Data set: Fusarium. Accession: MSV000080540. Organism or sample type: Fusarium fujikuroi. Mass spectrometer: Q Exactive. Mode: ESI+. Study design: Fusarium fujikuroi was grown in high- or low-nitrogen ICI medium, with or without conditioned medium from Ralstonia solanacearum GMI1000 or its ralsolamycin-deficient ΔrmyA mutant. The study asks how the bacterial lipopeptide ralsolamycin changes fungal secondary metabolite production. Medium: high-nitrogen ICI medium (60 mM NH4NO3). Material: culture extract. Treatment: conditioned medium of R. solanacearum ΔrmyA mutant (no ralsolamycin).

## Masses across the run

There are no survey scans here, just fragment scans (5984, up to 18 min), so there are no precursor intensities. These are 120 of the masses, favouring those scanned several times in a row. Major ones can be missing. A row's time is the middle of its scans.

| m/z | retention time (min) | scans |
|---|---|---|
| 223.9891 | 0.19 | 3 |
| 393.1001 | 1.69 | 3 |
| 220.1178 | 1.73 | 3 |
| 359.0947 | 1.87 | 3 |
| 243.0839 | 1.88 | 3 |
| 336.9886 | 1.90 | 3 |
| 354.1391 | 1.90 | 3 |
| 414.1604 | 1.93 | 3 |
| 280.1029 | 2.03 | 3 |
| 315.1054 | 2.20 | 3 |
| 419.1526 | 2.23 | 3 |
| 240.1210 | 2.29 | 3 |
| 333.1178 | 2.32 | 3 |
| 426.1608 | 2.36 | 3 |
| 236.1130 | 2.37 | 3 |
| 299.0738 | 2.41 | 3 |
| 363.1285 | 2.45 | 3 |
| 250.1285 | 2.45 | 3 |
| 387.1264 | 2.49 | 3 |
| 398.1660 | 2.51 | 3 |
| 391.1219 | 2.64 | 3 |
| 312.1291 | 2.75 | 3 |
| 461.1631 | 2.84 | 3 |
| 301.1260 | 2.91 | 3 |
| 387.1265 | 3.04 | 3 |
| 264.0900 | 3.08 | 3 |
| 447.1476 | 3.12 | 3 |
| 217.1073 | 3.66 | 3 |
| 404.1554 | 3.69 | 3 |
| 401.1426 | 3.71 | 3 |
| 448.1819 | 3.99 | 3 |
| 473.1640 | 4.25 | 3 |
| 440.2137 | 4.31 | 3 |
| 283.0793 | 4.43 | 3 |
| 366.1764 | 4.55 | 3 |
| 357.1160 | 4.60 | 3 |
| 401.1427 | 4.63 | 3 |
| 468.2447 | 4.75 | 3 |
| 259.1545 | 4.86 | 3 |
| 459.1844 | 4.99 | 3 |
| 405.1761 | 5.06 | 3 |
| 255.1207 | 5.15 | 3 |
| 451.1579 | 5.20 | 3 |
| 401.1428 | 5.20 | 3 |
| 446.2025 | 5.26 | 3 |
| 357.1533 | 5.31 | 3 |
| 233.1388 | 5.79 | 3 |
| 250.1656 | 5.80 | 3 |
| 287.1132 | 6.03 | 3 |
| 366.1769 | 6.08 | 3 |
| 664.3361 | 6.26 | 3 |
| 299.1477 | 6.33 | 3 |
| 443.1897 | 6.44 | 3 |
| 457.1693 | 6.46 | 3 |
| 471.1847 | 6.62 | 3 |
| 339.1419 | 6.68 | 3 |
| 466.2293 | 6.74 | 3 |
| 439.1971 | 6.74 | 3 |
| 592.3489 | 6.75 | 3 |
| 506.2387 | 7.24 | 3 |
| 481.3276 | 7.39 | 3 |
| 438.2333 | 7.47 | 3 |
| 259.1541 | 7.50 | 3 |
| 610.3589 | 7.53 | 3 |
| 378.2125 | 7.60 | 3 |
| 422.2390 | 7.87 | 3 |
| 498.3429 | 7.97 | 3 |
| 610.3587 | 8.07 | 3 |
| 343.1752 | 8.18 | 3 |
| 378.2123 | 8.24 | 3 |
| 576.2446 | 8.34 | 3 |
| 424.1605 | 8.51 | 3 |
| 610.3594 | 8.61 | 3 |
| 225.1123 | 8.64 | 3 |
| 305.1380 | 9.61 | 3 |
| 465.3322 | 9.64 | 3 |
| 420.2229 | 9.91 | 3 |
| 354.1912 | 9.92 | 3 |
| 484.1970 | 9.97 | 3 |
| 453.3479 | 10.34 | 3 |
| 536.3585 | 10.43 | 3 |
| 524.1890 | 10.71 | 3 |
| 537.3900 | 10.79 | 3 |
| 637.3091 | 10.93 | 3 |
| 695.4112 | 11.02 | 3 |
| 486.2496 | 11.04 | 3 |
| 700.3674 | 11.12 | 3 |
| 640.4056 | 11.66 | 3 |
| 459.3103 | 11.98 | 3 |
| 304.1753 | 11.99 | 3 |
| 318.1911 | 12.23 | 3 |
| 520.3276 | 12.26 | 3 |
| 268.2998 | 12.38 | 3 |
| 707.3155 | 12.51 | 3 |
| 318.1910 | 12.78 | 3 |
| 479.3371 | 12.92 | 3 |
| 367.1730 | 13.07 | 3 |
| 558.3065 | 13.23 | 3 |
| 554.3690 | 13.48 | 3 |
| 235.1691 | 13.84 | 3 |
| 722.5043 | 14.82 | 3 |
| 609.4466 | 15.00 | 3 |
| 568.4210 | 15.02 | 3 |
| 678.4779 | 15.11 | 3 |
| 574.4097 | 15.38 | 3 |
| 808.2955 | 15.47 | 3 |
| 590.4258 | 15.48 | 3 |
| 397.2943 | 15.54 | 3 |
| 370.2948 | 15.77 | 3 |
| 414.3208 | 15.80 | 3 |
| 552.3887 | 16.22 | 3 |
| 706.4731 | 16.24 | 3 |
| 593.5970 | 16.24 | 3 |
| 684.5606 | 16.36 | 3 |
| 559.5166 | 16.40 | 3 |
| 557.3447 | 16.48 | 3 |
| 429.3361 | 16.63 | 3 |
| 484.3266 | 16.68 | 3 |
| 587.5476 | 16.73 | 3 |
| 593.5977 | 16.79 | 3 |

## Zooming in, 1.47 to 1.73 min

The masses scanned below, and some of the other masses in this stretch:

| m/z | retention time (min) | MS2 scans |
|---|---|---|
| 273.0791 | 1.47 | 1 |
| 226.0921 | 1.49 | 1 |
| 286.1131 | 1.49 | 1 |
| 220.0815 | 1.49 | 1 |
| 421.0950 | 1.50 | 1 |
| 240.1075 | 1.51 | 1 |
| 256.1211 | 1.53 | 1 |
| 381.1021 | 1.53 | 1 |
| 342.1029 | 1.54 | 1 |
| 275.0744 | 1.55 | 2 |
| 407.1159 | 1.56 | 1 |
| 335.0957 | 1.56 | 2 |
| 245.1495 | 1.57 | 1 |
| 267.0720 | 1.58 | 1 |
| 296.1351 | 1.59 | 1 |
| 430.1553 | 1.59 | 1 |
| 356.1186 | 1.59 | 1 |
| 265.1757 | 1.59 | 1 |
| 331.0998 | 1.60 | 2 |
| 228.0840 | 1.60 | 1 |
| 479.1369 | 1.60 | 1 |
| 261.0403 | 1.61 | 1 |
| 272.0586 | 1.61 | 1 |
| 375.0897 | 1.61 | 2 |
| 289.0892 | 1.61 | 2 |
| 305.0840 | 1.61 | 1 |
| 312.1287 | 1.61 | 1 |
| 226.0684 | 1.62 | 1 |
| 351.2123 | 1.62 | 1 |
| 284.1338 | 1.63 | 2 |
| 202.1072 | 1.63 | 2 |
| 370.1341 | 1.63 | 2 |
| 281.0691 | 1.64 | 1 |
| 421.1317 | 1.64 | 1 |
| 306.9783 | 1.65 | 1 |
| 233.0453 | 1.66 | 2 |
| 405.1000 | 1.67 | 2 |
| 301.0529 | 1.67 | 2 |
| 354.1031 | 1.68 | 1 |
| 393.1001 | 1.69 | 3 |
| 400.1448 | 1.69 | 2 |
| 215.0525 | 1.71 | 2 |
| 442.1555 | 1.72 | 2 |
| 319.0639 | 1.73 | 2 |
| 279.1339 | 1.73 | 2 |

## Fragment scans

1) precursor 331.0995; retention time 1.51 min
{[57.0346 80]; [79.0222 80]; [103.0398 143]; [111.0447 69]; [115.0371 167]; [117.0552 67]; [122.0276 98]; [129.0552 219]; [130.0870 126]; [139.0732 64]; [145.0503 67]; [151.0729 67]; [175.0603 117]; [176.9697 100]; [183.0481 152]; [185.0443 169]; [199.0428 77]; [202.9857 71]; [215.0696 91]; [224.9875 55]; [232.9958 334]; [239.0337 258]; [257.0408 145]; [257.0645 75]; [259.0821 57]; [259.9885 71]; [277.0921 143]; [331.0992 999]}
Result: Ion C12H20NaO9+, likely [M+Na]+ of C12H20O9; structure open. A better scan would help confirm this.
Assigned peaks:
  331.0992 C12H20NaO9+ (precursor)
  259.0821 C11H15O7+
  257.0645 C9H14NaO7+ (C3H6O2 lost)
  185.0443 C8H9O5+
  175.0603 C7H11O5+
  151.0729 C7H12NaO2+
  145.0503 C6H9O4+
  139.0732 C6H12NaO2+
  129.0552 C6H9O3+
  117.0552 C5H9O3+
  115.0371 C3H8NaO3+
  111.0447 C6H7O2+
  103.0398 C4H7O3+
  57.0346 C3H5O+

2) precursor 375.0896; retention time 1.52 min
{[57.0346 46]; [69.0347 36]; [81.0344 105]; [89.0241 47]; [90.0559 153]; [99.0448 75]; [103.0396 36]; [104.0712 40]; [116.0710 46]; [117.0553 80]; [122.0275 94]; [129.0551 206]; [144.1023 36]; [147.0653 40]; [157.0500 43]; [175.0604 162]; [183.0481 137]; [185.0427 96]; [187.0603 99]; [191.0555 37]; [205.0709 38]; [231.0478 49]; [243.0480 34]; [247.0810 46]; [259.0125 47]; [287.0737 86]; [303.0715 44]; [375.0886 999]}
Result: Losses from the precursor: C5H8O4 to 243.0480. Low-mass fragments fit 117.0553 C5H9O3+, 116.0710 C5H10NO2+, 104.0712 C4H10NO2+, 103.0396 C4H7O3+, 99.0448 C5H7O2+, 90.0559 C3H8NO2+, 89.0241 C3H5O3+, 81.0344 C5H5O+, 69.0347 C4H5O+, 57.0346 C3H5O+. Formula: undetermined. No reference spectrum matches.

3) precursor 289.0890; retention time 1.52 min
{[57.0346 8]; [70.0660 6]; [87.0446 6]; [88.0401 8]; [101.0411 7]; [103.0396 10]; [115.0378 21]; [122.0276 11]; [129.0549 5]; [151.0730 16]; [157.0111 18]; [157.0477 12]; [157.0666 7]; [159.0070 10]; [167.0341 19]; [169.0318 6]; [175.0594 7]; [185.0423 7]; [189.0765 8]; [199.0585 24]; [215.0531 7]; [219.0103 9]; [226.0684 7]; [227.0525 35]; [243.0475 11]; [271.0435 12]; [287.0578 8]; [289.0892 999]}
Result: Losses from the precursor: C2H6O to 243.0475, C5H8O4 to 157.0477. Low-mass fragments fit 103.0396 C4H7O3+, 88.0401 C3H6NO2+, 87.0446 C4H7O2+, 70.0660 C4H8N+, 57.0346 C3H5O+. Formula: undetermined. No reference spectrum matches.

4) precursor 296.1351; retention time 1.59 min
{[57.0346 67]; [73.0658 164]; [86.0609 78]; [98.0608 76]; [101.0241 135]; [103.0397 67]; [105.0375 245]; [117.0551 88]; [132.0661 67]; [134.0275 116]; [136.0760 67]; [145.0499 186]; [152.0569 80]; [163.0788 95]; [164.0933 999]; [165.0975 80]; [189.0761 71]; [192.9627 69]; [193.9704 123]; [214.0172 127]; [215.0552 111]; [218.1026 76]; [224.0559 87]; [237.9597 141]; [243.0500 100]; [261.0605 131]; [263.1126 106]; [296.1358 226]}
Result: Ion C12H18N5O4+, likely [M+H]+ of C12H17N5O4; structure open.
Assigned peaks:
  296.1358 C12H18N5O4+ (precursor)
  164.0933 C7H10N5+
  152.0569 C5H6N5O+
  145.0499 C6H9O4+
  136.0760 C8H10NO+
  132.0661 C5H10NO3+
  117.0551 C5H9O3+
  103.0397 C4H7O3+
  101.0241 C4H5O3+
  98.0608 C5H8NO+
  86.0609 C4H8NO+
  73.0658 C4H9O+
  57.0346 C3H5O+
Possible structures for C12H17N5O4 [M+H]+ (probability):
  N6,N6-Dimethyladenosine, CN(C)c1ncnc2c1ncn2C1OC(CO)C(O)C1O 27%
  CCc1nc2c(N)ncnc2n1C1OC(CO)C(O)C1O 4%
  CNc1nc(C)nc2c1ncn2C1OC(CO)C(O)C1O 3%
  not listed 66%

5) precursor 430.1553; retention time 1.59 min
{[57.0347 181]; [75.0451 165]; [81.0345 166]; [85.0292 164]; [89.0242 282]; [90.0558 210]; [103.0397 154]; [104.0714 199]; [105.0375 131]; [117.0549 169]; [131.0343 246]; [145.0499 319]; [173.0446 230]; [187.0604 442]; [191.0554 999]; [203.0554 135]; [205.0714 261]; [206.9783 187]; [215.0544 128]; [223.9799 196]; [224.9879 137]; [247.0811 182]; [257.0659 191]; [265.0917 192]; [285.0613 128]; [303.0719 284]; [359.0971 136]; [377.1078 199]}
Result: Low-mass fragments fit 117.0549 C5H9O3+, 104.0714 C4H10NO2+, 103.0397 C4H7O3+, 90.0558 C3H8NO2+, 89.0242 C3H5O3+, 85.0292 C4H5O2+, 81.0345 C5H5O+, 75.0451 C3H7O2+, 57.0347 C3H5O+. Formula: undetermined. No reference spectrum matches.

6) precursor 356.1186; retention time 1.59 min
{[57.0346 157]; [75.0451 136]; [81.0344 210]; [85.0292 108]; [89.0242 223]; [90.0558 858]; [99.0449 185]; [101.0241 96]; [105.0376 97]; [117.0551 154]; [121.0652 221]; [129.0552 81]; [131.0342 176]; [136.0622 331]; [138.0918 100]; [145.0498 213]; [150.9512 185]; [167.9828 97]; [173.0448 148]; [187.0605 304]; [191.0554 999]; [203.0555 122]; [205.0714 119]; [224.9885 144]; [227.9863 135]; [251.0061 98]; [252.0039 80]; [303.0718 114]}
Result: Ion C13H18N5O7+, likely [M+H]+ of C13H17N5O7; structure open. A better scan would help confirm this.
Assigned peaks:
  303.0718 C13H11N4O5+ (2 H2O + NH3 lost)
  205.0714 C8H13O6+
  203.0555 C8H11O6+
  191.0554 C7H11O6+
  187.0605 C8H11O5+
  173.0448 C7H9O5+
  145.0498 C6H9O4+
  138.0918 C8H12NO+
  136.0622 C5H6N5+
  131.0342 C5H7O4+
  129.0552 C6H9O3+
  121.0652 C8H9O+
  117.0551 C5H9O3+
  101.0241 C4H5O3+
  99.0449 C5H7O2+
  90.0558 C3H8NO2+
  89.0242 C3H5O3+
  85.0292 C4H5O2+
  81.0344 C5H5O+
  75.0451 C3H7O2+
  57.0346 C3H5O+

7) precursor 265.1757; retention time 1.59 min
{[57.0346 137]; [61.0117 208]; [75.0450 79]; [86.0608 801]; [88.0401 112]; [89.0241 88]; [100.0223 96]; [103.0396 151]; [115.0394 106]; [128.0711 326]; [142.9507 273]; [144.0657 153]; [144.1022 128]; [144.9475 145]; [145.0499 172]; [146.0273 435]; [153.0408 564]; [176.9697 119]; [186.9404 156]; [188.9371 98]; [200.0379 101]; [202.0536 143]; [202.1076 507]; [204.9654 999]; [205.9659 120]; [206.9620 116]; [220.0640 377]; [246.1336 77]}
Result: Ion formula probably C11H25N2O5+. This ion alone may not settle the call. Much of the strong signal is not assigned to this ion.

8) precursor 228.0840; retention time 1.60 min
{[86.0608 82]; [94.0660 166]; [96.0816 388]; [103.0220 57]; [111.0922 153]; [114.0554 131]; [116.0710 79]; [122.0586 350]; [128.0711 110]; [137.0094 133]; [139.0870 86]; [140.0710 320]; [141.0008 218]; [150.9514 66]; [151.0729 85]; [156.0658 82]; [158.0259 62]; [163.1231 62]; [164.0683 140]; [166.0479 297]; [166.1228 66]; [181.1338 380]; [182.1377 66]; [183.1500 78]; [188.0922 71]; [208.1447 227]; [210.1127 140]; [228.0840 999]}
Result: Losses from the precursor: CH2O2 + H2O to 164.0683. Low-mass fragments fit 116.0710 C5H10NO2+, 114.0554 C5H8NO2+, 96.0816 C6H10N+, 86.0608 C4H8NO+. Formula: undetermined. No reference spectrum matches.

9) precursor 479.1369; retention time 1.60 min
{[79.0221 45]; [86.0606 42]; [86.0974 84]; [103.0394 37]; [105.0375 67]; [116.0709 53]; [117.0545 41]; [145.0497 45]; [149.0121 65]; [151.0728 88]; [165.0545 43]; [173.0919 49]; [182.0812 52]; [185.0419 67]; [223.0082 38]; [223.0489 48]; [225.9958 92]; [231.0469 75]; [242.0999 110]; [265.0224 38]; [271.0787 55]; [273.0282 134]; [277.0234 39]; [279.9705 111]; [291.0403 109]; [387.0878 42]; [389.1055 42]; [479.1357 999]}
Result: Low-mass fragments fit 117.0545 C5H9O3+, 116.0709 C5H10NO2+, 103.0394 C4H7O3+, 86.0974 C5H12N+, 86.0606 C4H8NO+. Formula: undetermined. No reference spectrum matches.

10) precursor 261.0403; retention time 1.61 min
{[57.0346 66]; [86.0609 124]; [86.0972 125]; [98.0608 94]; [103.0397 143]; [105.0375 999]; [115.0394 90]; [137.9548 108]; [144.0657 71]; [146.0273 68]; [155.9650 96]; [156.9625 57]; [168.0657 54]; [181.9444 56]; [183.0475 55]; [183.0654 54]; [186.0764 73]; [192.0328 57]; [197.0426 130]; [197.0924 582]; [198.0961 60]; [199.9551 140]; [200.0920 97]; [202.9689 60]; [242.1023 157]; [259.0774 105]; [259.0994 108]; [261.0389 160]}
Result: Low-mass fragments fit 144.0657 C6H10NO3+, 103.0397 C4H7O3+, 98.0608 C5H8NO+, 86.0609 C4H8NO+, 57.0346 C3H5O+. Formula: undetermined. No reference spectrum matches.

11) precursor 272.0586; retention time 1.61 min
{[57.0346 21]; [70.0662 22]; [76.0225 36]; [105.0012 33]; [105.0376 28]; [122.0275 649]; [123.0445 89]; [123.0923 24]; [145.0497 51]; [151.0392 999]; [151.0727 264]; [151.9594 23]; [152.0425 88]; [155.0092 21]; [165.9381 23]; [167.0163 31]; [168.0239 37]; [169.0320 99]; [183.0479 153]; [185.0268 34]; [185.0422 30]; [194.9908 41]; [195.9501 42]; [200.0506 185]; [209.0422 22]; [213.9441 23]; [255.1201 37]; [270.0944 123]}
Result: Ion C11H14NO5S+, likely [M+H]+ of C11H13NO5S; structure open. Likely class: Carboxylic acids and derivatives.
Assigned peaks:
  200.0506 C9H12O3S+•
  183.0479 C9H11O2S+ (C2H3NO3 lost)
  169.0320 C8H9O2S+
  151.0392 C8H7O3+
  145.0497 C6H9O4+
  123.0445 C7H7O2+
  122.0275 C3H8NO2S+

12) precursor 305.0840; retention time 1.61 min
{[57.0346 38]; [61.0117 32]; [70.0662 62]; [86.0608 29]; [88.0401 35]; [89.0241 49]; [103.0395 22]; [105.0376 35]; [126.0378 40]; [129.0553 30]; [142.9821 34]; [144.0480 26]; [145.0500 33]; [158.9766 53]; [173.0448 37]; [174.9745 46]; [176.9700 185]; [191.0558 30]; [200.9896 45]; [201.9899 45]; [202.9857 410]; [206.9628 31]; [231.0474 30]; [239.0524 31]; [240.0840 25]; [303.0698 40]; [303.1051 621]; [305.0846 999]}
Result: Low-mass fragments fit 89.0241 C3H5O3+, 88.0401 C3H6NO2+, 70.0662 C4H8N+, 57.0346 C3H5O+. Formula: undetermined. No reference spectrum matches.

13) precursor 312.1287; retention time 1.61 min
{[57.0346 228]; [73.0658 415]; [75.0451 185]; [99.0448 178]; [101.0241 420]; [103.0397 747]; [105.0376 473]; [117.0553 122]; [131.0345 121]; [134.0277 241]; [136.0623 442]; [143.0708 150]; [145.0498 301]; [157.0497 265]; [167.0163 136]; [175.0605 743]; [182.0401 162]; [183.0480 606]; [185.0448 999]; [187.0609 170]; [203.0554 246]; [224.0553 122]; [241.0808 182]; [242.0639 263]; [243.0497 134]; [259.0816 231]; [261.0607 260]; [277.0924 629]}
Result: Losses from the precursor: H2O + NH3 to 277.0924. Low-mass fragments fit 117.0553 C5H9O3+, 103.0397 C4H7O3+, 101.0241 C4H5O3+, 99.0448 C5H7O2+, 75.0451 C3H7O2+, 73.0658 C4H9O+, 57.0346 C3H5O+. Formula: undetermined. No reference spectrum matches.

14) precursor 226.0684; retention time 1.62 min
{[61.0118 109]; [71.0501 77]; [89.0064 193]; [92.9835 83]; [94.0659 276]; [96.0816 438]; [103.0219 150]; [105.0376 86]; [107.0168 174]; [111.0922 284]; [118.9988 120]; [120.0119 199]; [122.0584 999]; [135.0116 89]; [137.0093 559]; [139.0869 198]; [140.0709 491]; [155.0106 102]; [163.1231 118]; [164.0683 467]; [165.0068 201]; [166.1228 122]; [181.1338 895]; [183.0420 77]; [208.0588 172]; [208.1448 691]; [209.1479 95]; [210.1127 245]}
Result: The ion is C8H13NNaO5+. This ion alone may not settle the call.
Assigned peaks:
  208.0588 C8H11NNaO4+ (H2O lost)
  164.0683 C7H11NNaO2+ (CH2O3 lost)
  140.0709 C7H10NO2+ (CH3NaO3 lost)
  122.0584 C5H9NNaO+
  118.9988 C3H3O5+
  96.0816 C6H10N+
  94.0659 C6H8N+
  71.0501 C4H7O+

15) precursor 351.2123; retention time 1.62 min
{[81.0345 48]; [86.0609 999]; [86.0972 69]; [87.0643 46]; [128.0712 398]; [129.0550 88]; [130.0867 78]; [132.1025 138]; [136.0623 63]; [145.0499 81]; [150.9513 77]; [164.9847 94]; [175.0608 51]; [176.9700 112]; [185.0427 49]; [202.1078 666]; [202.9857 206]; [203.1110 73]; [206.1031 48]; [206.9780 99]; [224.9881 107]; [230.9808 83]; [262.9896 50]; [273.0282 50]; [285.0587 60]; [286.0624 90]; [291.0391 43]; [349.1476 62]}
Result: Low-mass fragments fit 86.0972 C5H12N+, 86.0609 C4H8NO+. Candidate ion formulas, none certain: C15H31N2O7+, score 0.13. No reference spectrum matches.

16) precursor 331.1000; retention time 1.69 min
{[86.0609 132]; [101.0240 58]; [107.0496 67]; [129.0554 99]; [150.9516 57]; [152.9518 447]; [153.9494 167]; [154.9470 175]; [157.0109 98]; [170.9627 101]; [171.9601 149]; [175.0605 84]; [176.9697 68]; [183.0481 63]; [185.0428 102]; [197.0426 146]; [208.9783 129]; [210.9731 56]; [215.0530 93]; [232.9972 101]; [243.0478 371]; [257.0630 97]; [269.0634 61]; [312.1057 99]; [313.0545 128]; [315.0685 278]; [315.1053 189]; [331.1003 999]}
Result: Probably not a sample metabolite as such: iron adduct ion, FeC12H25N3O2S+.

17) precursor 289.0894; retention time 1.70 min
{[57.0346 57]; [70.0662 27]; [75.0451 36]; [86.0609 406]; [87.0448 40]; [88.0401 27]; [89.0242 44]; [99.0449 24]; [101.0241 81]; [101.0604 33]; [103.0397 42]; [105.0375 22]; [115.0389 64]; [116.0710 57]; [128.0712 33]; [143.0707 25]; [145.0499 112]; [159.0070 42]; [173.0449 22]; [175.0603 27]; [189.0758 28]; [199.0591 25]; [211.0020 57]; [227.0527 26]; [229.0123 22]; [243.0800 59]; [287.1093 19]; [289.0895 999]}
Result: Ion formula probably C10H18NaO8+. A better scan would help confirm this.

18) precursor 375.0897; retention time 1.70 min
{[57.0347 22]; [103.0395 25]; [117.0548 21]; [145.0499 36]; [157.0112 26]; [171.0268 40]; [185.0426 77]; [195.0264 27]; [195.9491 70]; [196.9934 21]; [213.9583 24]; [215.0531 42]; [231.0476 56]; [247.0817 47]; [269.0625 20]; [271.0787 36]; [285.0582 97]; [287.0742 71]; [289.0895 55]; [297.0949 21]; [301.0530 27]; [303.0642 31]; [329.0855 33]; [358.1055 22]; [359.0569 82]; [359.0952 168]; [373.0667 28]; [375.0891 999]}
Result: Ion C13H20NaO11+, likely [M+Na]+ of C13H20O11; structure open. This ion alone may not settle the call.
Assigned peaks:
  375.0891 C13H20NaO11+ (precursor)
  329.0855 C12H18NaO9+ (CH2O2 lost)
  301.0530 C10H14NaO9+ (C3H6O2 lost)
  297.0949 C12H18NaO7+ (CH2O4 lost)
  289.0895 C10H18NaO8+ (C3H2O3 lost)
  287.0742 C10H16NaO8+ (C3H4O3 lost)
  285.0582 C10H14NaO8+ (C3H6O3 lost)
  271.0787 C10H16NaO7+
  269.0625 C10H14NaO7+
  247.0817 C10H15O7+
  231.0476 C7H12NaO7+
  215.0531 C7H12NaO6+
  195.0264 C7H8NaO5+
  185.0426 C6H10NaO5+
  171.0268 C5H8NaO5+
  157.0112 C4H6NaO5+
  145.0499 C6H9O4+
  117.0548 C5H9O3+
  103.0395 C4H7O3+
  57.0347 C3H5O+

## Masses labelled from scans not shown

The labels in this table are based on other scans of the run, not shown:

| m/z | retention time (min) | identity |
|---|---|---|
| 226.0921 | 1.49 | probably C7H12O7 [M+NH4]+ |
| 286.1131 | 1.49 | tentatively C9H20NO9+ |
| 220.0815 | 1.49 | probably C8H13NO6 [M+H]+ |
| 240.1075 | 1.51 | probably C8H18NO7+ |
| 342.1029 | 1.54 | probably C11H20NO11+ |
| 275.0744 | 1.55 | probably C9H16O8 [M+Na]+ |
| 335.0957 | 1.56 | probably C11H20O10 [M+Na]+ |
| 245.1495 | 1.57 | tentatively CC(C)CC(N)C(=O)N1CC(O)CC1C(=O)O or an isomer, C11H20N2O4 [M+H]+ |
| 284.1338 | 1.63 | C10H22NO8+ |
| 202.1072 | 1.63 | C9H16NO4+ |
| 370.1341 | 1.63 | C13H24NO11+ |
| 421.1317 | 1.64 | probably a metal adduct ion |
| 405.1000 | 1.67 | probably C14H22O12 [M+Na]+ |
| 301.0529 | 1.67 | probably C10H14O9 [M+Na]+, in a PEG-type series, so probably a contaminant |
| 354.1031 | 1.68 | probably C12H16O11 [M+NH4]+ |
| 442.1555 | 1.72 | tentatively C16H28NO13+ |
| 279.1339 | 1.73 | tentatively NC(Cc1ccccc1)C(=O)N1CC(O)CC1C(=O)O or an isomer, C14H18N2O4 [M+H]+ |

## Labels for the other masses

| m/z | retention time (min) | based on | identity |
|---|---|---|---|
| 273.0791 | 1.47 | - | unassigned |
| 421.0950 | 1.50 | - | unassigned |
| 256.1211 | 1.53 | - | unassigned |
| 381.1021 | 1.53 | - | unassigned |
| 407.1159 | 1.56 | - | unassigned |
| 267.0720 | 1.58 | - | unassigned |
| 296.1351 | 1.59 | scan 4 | probably C12H17N5O4 [M+H]+ |
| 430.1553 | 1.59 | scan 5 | unassigned |
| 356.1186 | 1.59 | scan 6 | probably C13H17N5O7 [M+H]+ |
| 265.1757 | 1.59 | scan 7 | tentatively C11H25N2O5+ (the spectrum may be mixed) |
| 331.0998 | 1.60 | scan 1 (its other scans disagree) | probably C12H20O9 [M+Na]+ |
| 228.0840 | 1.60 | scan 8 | unassigned |
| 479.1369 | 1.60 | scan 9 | unassigned |
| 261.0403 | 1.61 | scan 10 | unassigned |
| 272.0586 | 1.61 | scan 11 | probably C11H13NO5S [M+H]+ |
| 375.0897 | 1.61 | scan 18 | probably C13H20O11 [M+Na]+ |
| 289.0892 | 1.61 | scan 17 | tentatively C10H18NaO8+ |
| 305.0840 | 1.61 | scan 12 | unassigned |
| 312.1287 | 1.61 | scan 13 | unassigned |
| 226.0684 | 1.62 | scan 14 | probably C8H13NNaO5+ |
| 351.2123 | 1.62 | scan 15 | unassigned |
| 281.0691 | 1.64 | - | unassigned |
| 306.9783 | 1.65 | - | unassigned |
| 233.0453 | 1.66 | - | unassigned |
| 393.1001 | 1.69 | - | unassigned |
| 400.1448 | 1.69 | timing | probably [M+NH4]+ of the molecule that gives 405.1000 (C14H22O12) |
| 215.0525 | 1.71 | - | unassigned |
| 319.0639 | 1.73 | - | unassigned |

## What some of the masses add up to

- At 1.67 min, 2 masses probably come from one molecule, C14H22O12: 405.1000 [M+Na]+ and 400.1448 [M+NH4]+.